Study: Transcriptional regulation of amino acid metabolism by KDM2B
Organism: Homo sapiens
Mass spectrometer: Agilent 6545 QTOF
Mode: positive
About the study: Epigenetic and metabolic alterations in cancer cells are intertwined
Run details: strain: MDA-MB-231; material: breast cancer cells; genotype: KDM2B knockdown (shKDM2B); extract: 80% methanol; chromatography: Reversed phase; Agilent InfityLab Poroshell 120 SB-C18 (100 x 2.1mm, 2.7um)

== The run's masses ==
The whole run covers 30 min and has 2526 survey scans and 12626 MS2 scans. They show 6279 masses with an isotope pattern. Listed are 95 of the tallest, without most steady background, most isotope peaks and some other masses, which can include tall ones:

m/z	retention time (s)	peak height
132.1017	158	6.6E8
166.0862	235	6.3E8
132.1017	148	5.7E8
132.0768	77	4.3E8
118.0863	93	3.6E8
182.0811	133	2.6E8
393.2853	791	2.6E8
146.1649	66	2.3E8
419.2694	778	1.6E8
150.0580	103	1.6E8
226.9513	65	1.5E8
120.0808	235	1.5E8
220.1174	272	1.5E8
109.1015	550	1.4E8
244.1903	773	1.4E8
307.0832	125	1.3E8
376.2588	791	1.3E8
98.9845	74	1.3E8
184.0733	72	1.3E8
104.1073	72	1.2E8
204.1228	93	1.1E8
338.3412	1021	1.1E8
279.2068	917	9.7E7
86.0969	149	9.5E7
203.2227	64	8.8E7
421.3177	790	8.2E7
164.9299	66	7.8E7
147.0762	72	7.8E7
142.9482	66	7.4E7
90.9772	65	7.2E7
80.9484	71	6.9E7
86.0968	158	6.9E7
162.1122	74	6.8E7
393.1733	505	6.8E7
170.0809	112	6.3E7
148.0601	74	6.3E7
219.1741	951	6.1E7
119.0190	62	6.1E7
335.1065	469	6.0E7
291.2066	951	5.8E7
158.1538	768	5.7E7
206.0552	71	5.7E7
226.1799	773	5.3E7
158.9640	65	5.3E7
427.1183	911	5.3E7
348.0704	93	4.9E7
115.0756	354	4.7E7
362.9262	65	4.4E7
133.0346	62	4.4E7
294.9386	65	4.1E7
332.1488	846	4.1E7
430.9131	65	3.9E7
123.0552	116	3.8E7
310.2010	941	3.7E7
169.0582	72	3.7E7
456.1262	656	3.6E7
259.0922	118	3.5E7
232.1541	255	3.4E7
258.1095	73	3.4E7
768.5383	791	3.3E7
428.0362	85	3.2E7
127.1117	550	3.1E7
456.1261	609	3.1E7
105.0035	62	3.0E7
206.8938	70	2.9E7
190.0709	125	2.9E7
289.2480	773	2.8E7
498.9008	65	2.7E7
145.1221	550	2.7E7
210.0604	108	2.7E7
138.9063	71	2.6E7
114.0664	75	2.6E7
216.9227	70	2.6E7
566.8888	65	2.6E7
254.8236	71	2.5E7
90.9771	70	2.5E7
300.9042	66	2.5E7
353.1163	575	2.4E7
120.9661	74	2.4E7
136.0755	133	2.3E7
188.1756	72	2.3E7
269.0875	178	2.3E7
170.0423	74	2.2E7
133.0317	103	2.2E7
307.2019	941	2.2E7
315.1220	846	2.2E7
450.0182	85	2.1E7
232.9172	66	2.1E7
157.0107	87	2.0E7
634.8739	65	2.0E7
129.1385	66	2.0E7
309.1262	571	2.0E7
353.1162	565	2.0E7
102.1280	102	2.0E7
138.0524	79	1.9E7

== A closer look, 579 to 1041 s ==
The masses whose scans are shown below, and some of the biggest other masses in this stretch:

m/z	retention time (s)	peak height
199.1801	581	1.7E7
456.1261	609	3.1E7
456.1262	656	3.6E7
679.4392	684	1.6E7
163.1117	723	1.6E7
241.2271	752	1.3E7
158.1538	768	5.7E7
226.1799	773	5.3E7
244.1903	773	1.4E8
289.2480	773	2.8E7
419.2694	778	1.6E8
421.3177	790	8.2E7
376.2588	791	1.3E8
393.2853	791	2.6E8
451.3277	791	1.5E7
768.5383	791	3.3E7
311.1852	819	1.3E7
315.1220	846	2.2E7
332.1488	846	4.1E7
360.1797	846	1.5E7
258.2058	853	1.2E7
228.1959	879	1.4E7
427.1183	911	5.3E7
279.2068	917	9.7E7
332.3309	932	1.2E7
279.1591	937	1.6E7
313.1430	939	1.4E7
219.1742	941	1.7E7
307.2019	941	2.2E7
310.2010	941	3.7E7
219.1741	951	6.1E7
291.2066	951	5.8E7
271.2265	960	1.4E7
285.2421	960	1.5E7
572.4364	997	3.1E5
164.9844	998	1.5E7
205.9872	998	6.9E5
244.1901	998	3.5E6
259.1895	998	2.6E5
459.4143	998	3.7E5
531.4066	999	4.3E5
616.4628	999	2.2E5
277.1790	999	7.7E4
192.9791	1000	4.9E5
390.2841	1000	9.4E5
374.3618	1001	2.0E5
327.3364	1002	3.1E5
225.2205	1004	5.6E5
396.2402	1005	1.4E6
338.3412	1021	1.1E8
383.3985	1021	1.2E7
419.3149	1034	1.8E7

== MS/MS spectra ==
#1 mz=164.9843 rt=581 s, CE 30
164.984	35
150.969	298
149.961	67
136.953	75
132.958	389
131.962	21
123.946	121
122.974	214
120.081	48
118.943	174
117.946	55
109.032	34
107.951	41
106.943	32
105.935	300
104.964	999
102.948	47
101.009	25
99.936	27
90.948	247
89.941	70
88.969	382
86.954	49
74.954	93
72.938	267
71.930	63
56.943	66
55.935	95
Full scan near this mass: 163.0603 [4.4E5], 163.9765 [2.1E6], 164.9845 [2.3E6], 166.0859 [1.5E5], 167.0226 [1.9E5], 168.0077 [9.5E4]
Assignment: Likely inorganic or metal-containing ion.

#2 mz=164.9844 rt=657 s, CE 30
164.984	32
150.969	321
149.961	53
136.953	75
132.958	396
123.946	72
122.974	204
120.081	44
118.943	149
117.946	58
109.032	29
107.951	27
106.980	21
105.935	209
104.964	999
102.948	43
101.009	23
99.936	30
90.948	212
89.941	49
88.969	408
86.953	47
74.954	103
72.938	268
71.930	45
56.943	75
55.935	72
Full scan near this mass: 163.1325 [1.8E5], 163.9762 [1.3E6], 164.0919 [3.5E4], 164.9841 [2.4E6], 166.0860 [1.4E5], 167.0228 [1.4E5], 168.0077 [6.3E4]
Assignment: Likely inorganic or metal-containing ion.

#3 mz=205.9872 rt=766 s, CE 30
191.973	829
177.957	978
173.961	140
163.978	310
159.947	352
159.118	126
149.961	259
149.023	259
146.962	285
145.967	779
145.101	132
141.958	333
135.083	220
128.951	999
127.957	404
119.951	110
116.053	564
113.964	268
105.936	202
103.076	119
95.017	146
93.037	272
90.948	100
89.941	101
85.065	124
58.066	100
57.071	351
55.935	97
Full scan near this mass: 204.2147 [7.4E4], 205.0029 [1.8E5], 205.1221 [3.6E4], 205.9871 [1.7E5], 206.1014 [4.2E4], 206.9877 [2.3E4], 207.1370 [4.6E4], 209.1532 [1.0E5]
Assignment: Likely inorganic or metal-containing ion.

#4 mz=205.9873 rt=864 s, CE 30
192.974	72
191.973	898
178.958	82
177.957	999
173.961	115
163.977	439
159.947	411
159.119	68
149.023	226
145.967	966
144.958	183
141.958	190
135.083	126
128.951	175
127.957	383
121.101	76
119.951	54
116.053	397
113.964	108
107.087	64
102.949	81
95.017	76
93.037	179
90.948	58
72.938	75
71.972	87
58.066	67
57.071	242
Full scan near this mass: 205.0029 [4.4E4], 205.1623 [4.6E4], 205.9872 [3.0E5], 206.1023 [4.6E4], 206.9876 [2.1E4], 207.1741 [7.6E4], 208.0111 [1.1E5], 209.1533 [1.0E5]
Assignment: Likely inorganic or metal-containing ion.

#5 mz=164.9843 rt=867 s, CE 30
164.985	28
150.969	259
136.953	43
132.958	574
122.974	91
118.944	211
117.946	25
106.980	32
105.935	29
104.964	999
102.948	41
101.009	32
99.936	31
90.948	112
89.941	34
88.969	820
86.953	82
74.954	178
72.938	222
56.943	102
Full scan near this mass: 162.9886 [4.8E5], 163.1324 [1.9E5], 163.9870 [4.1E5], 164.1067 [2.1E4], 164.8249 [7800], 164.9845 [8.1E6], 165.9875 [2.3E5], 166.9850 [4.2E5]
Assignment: Likely inorganic or metal-containing ion.

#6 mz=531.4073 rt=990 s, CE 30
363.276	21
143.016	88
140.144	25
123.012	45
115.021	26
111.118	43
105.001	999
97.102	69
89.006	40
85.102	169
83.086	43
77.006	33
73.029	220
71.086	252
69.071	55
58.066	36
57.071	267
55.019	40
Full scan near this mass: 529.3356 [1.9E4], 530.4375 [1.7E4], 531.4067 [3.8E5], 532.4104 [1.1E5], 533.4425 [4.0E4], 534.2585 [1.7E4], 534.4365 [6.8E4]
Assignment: [M+H]+ of C30H58O5S; probably CCCCCCCCCCCCOC(=O)CCSCCC(=O)OCCCCCCC(O)CCCCC or a near isomer. Likely class: Carboxylic acids and derivatives.
Assigned peaks:
- 143.016: C6H7O2S+
- 123.012: C3H7O3S+
- 111.118: C8H15+
- 105.001: C3H5O2S+
- 97.102: C7H13+
- 89.006: C3H5OS+
- 85.102: C6H13+
- 83.086: C6H11+
- 73.029: C3H5O2+
- 71.086: C5H11+
- 69.071: C5H9+
- 57.071: C4H9+

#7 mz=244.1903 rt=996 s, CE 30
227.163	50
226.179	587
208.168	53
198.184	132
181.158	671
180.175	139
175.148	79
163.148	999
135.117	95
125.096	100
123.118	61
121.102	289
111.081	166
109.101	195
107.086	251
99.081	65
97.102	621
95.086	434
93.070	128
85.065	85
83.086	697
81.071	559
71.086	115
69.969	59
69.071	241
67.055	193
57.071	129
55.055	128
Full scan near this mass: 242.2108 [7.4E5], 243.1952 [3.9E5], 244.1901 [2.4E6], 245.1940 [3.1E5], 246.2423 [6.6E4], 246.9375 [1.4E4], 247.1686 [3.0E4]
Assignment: C13H26NO3+; most likely C13H25NO3 as [M+H]+. No structure assigned. Likely class: Fatty Acyls.
Possible structures for C13H25NO3 [M+H]+ (probability):
- 13-amino-13-oxotridecanoic acid, NC(=O)CCCCCCCCCCCC(=O)O (in silico), p=0.13
- other, p=0.87
Assigned peaks:
- 180.175: C12H22N+ loss of CH2O2 + H2O
- 163.148: C12H19+
- 135.117: C10H15+
- 125.096: C8H13O+
- 123.118: C9H15+
- 121.102: C9H13+
- 111.081: C7H11O+
- 109.101: C8H13+
- 107.086: C8H11+
- 99.081: C6H11O+
- 97.102: C7H13+
- 95.086: C7H11+
- 93.070: C7H9+
- 85.065: C5H9O+
- 83.086: C6H11+
- 81.071: C6H9+
- 71.086: C5H11+
- 69.071: C5H9+
- 67.055: C5H7+
- 57.071: C4H9+
- 55.055: C4H7+

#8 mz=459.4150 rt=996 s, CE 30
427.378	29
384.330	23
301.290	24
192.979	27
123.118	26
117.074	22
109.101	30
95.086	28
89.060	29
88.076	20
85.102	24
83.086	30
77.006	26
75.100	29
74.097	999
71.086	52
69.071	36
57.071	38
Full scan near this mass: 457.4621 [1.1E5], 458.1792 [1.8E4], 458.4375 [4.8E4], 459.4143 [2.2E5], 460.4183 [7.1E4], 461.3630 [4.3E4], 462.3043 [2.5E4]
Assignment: Formula candidates: C26H55N2O4+ 0.29. Fragments with one fitting formula: 74.097 C4H12N+, 71.086 C5H11+.

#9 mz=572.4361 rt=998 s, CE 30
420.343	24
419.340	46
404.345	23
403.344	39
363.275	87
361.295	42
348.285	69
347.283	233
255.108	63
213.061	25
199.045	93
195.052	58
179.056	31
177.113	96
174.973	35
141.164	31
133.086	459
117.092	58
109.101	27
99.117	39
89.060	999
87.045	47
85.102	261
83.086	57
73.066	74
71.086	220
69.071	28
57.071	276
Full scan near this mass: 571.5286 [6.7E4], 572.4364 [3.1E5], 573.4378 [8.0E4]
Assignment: Tentatively CCCCCCCCCCOCCOCCOCCOCCOCCOCCOCCOCCOCCO or a related isomer (C28H58O10, [M+NH4]+). Likely class: Organooxygen compounds.
Assigned peaks:
- 255.108: C9H19O8+
- 199.045: C5H11O8+
- 177.113: C8H17O4+
- 133.086: C6H13O3+
- 117.092: C6H13O2+
- 89.060: C4H9O2+
- 87.045: C4H7O2+
- 85.102: C6H13+
- 83.086: C6H11+
- 73.066: C4H9O+
- 71.086: C5H11+
- 57.071: C4H9+

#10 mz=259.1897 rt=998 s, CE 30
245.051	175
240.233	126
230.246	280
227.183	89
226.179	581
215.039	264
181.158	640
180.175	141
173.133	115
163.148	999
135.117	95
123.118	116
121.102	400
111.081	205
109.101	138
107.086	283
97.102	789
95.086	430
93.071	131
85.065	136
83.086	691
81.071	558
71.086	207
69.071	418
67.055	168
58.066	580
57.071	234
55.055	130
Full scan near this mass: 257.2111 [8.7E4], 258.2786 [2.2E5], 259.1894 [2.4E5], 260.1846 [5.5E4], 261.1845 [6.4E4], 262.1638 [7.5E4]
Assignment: C14H27O4+; most likely C14H26O4 as [M+H]+. No structure assigned.
Assigned peaks:
- 173.133: C13H17+
- 163.148: C12H19+
- 135.117: C10H15+
- 123.118: C9H15+
- 121.102: C9H13+
- 111.081: C7H11O+
- 109.101: C8H13+
- 107.086: C8H11+
- 97.102: C7H13+
- 95.086: C7H11+
- 93.071: C7H9+
- 85.065: C5H9O+
- 83.086: C6H11+
- 81.071: C6H9+
- 71.086: C5H11+
- 69.071: C5H9+
- 67.055: C5H7+
- 57.071: C4H9+
- 55.055: C4H7+

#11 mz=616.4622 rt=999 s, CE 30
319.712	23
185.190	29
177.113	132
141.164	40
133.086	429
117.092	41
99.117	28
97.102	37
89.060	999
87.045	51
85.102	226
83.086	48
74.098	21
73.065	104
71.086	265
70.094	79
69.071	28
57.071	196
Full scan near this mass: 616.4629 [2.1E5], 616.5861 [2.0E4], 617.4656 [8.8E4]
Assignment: C30H66NO11+; most likely C30H62O11 as [M+NH4]+. No structure assigned. Likely class: Organooxygen compounds.
Possible structures for C30H62O11 [M+NH4]+ (probability):
- CCCCCCCCCCOCCOCCOCCOCCOCCOCCOCCOCCOCCOCCO, p=0.46
- other, p=0.54
Assigned peaks:
- 177.113: C8H17O4+
- 133.086: C6H13O3+
- 117.092: C6H13O2+
- 89.060: C4H9O2+
- 87.045: C4H7O2+
- 85.102: C6H13+
- 83.086: C6H11+
- 73.065: C4H9O+
- 71.086: C5H11+
- 57.071: C4H9+

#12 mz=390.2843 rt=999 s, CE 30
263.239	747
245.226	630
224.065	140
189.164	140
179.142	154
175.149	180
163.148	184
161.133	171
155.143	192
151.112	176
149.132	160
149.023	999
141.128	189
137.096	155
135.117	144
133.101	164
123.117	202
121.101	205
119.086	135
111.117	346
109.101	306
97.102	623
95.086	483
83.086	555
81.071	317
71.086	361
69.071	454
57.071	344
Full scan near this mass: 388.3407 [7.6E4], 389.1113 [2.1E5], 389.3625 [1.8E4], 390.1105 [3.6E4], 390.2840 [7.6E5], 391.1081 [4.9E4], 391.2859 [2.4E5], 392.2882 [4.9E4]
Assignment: Best ion formula, uncertain: C20H40NO6+. This spectrum alone may not be enough to confirm it.
Assigned peaks:
- 189.164: C14H21+
- 175.149: C13H19+
- 161.133: C12H17+
- 155.143: C10H19O+
- 151.112: C10H15O+
- 149.023: C8H5O3+
- 141.128: C9H17O+
- 137.096: C9H13O+
- 135.117: C10H15+
- 133.101: C10H13+
- 123.117: C9H15+
- 121.101: C9H13+
- 119.086: C9H11+
- 111.117: C8H15+
- 109.101: C8H13+
- 97.102: C7H13+
- 95.086: C7H11+
- 83.086: C6H11+
- 81.071: C6H9+
- 71.086: C5H11+
- 69.071: C5H9+
- 57.071: C4H9+

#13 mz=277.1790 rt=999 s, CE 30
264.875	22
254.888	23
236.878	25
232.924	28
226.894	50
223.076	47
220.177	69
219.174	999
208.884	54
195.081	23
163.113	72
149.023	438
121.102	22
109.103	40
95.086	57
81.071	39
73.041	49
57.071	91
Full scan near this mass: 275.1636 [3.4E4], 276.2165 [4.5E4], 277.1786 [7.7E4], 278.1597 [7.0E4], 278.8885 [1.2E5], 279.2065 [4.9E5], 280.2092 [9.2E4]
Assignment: Best ion formula, uncertain: C17H25O3+. This spectrum alone may not be enough to confirm it.
Possible structures for C17H24O3 [M+H]+ (probability):
- (2,6-ditert-butyl-4-formylphenyl) acetate, CC(=O)Oc1c(C(C)(C)C)cc(C=O)cc1C(C)(C)C, p=0.24
- (2,4-ditert-butyl-6-formylphenyl) acetate, CC(=O)Oc1c(C=O)cc(C(C)(C)C)cc1C(C)(C)C, p=0.03
- other, p=0.73
Assigned peaks:
- 219.174: C15H23O+ loss of C2H2O2
- 163.113: C11H15O+
- 95.086: C7H11+
- 57.071: C4H9+

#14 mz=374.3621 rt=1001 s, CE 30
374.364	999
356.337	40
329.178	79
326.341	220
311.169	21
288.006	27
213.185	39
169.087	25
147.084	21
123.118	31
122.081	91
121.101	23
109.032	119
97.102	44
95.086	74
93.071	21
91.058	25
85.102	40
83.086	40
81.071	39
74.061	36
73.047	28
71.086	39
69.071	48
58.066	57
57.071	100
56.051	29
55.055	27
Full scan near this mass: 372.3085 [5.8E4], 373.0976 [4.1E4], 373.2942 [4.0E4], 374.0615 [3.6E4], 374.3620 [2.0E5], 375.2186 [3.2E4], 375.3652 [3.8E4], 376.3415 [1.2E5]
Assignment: Best ion formula, uncertain: C22H48NO3+.
Possible structures for C22H48NO3 [M]+ (probability):
- hydroxy-bis(2-hydroxyethyl)-octadecylazanium, CCCCCCCCCCCCCCCCCC[N+](O)(CCO)CCO, p=0.25
- CCCCCCCCCCCCCCCCCC[N+](CO)(CO)CCO (in silico), p=0.03
- other, p=0.72
Assigned peaks:
- 374.364: precursor
- 123.118: C9H15+
- 122.081: C4H12NO3+
- 121.101: C9H13+
- 97.102: C7H13+
- 95.086: C7H11+
- 93.071: C7H9+
- 85.102: C6H13+
- 83.086: C6H11+
- 81.071: C6H9+
- 74.061: C3H8NO+
- 71.086: C5H11+
- 69.071: C5H9+
- 58.066: C3H8N+
- 57.071: C4H9+
- 56.051: C3H6N+
- 55.055: C4H7+

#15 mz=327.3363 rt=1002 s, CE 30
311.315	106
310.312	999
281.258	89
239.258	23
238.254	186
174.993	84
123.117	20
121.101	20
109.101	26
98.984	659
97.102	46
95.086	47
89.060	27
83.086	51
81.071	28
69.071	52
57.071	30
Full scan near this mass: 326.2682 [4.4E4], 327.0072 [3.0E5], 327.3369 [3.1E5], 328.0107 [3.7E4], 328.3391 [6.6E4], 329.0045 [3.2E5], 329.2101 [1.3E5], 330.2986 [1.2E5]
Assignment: The ion is C20H43N2O+. May be an in-source fragment.
Assigned peaks:
- 310.312: C20H40NO+ loss of NH3
- 238.254: C16H32N+ loss of C4H11NO
- 97.102: C7H13+
- 95.086: C7H11+
- 83.086: C6H11+
- 69.071: C5H9+

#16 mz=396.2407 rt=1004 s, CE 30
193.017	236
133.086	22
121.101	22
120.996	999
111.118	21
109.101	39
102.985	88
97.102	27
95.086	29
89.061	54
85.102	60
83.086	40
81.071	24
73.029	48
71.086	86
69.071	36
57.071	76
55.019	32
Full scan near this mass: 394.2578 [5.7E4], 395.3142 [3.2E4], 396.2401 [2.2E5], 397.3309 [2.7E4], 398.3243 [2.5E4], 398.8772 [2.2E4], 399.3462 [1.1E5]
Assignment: C18H38NO6S+; most likely C18H34O6S as [M+NH4]+. No structure assigned. Likely class: Carboxylic acids and derivatives.
Possible structures for C18H34O6S [M+NH4]+ (probability):
- CCCCCCCCCCCCOC(=O)CCS(=O)(=O)CCC(=O)O (in silico), p=0.17
- other, p=0.83
Assigned peaks:
- 193.017: C6H9O5S+
- 120.996: C3H5O3S+
- 102.985: C3H3O2S+
- 89.061: C4H9O2+
- 85.102: C6H13+
- 83.086: C6H11+
- 73.029: C3H5O2+
- 71.086: C5H11+
- 57.071: C4H9+

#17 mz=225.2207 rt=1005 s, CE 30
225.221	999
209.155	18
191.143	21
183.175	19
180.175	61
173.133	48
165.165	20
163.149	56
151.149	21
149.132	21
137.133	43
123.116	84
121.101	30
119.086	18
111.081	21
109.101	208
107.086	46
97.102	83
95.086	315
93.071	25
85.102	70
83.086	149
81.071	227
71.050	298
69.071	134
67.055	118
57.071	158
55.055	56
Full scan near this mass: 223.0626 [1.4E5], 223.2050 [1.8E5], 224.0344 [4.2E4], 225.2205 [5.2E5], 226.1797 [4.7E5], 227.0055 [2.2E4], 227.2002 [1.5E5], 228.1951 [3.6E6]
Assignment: The ion is C15H29O+.
Possible structures (probability):
- pentadec-2-en-4-one, CC=CC(=O)CCCCCCCCCCC as [M+H]+, p=0.08
- 2-hydroxypentadecan-4-one, CCCCCCCCCCCC(=O)CC(C)O as [M+H-H2O]+, p=0.04
- 1-hydroxypentadecan-4-one, CCCCCCCCCCCC(=O)CCCO as [M+H-H2O]+, p=0.03
- pentadec-3-en-2-one, CCCCCCCCCCCC=CC(C)=O as [M+H]+, p=0.03
- other, p=0.82
Assigned peaks:
- 225.221: precursor
- 183.175: C12H23O+ loss of C3H6
- 165.165: C12H21+ loss of C3H8O
- 163.149: C12H19+
- 151.149: C11H19+ loss of C4H10O
- 137.133: C10H17+ loss of C5H12O
- 123.116: C9H15+
- 121.101: C9H13+
- 111.081: C7H11O+
- 109.101: C8H13+
- 107.086: C8H11+
- 97.102: C7H13+
- 95.086: C7H11+
- 93.071: C7H9+
- 85.102: C6H13+
- 83.086: C6H11+
- 81.071: C6H9+
- 71.050: C4H7O+
- 69.071: C5H9+
- 67.055: C5H7+
- 57.071: C4H9+
- 55.055: C4H7+

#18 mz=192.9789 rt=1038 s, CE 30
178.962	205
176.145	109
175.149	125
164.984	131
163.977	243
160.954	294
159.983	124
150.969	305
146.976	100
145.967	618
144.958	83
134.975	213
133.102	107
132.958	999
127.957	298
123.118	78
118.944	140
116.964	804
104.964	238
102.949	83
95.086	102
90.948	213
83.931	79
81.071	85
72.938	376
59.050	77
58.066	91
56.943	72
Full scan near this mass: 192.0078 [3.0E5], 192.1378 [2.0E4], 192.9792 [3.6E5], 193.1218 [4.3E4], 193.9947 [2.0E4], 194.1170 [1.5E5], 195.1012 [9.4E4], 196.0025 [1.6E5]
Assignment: Likely inorganic or metal-containing ion.

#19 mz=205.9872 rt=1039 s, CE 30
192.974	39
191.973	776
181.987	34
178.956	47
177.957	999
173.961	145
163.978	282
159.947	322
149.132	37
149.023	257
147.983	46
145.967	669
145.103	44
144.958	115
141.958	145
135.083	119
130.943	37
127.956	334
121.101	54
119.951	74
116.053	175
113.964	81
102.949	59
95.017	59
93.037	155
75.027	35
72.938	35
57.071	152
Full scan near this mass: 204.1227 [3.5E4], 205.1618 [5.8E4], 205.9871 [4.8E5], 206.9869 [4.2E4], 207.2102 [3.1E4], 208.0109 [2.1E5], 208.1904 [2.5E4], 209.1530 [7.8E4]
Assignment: Likely inorganic or metal-containing ion.

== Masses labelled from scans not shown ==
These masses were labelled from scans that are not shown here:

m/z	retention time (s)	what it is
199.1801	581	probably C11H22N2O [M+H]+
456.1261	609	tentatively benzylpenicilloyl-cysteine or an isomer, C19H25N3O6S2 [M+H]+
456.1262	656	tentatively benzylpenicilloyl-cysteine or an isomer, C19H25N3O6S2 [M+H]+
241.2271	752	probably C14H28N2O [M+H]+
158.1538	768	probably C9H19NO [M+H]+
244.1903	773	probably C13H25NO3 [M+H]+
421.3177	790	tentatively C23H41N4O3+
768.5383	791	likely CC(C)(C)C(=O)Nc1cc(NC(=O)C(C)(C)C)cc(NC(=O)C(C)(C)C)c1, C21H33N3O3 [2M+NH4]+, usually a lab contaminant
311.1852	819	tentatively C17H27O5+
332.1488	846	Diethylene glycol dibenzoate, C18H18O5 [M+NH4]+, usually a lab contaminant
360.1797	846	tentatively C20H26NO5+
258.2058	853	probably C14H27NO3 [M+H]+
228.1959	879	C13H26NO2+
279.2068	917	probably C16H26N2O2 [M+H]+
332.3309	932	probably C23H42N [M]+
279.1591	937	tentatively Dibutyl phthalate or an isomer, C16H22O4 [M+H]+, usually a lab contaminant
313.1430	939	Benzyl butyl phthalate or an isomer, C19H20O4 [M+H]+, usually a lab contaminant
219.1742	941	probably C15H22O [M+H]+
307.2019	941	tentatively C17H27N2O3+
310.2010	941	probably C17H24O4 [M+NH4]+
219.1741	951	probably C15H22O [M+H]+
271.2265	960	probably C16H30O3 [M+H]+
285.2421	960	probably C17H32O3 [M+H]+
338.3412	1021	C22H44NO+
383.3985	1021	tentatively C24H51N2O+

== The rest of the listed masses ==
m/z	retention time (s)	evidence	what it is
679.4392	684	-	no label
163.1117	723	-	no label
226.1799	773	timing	probably [M+H-H2O]+ of the molecule that gives 244.1903 (C13H25NO3)
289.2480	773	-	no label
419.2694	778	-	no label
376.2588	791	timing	probably [M+H]+ of the molecule that gives 768.5383 (C21H33N3O3), usually a lab contaminant
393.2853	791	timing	probably [M+NH4]+ of the molecule that gives 768.5383 (C21H33N3O3), usually a lab contaminant
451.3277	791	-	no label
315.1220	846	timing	probably [M+H]+ of the molecule that gives 332.1488 (Diethylene glycol dibenzoate), usually a lab contaminant
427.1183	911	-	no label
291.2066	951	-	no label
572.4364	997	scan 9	tentatively CCCCCCCCCCOCCOCCOCCOCCOCCOCCOCCOCCOCCO or an isomer, C28H58O10 [M+NH4]+, usually a lab contaminant
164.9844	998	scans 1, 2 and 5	probably an inorganic or metal-containing ion
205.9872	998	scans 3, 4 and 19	probably an inorganic or metal-containing ion
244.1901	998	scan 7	probably C13H25NO3 [M+H]+
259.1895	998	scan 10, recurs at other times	probably C14H26O4 [M+H]+ (perhaps background, or a peak's tail)
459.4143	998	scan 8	no label
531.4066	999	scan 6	likely CCCCCCCCCCCCOC(=O)CCSCCC(=O)OCCCCCCC(O)CCCCC or an isomer, C30H58O5S [M+H]+, usually a lab contaminant
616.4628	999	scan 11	probably C30H62O11 [M+NH4]+
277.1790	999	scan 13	tentatively C17H25O3+
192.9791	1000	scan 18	probably an inorganic or metal-containing ion
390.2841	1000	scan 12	tentatively C20H40NO6+
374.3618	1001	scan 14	tentatively C22H48NO3+
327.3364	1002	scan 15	C20H43N2O+
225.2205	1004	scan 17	C15H29O+
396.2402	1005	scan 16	probably C18H34O6S [M+NH4]+
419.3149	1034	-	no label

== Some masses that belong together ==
- At 773 s, 2 masses probably come from one molecule, C13H25NO3: 244.1903 [M+H]+ and 226.1799 [M+H-H2O]+.
- At 791 s, 3 masses probably come from one molecule, likely CC(C)(C)C(=O)Nc1cc(NC(=O)C(C)(C)C)cc(NC(=O)C(C)(C)C)c1 (C21H33N3O3), usually a lab contaminant: 768.5383 [2M+NH4]+, 376.2588 [M+H]+ and 393.2853 [M+NH4]+.
- At 846 s, 2 masses probably come from one molecule, Diethylene glycol dibenzoate (C18H18O5), usually a lab contaminant: 332.1488 [M+NH4]+ and 315.1220 [M+H]+.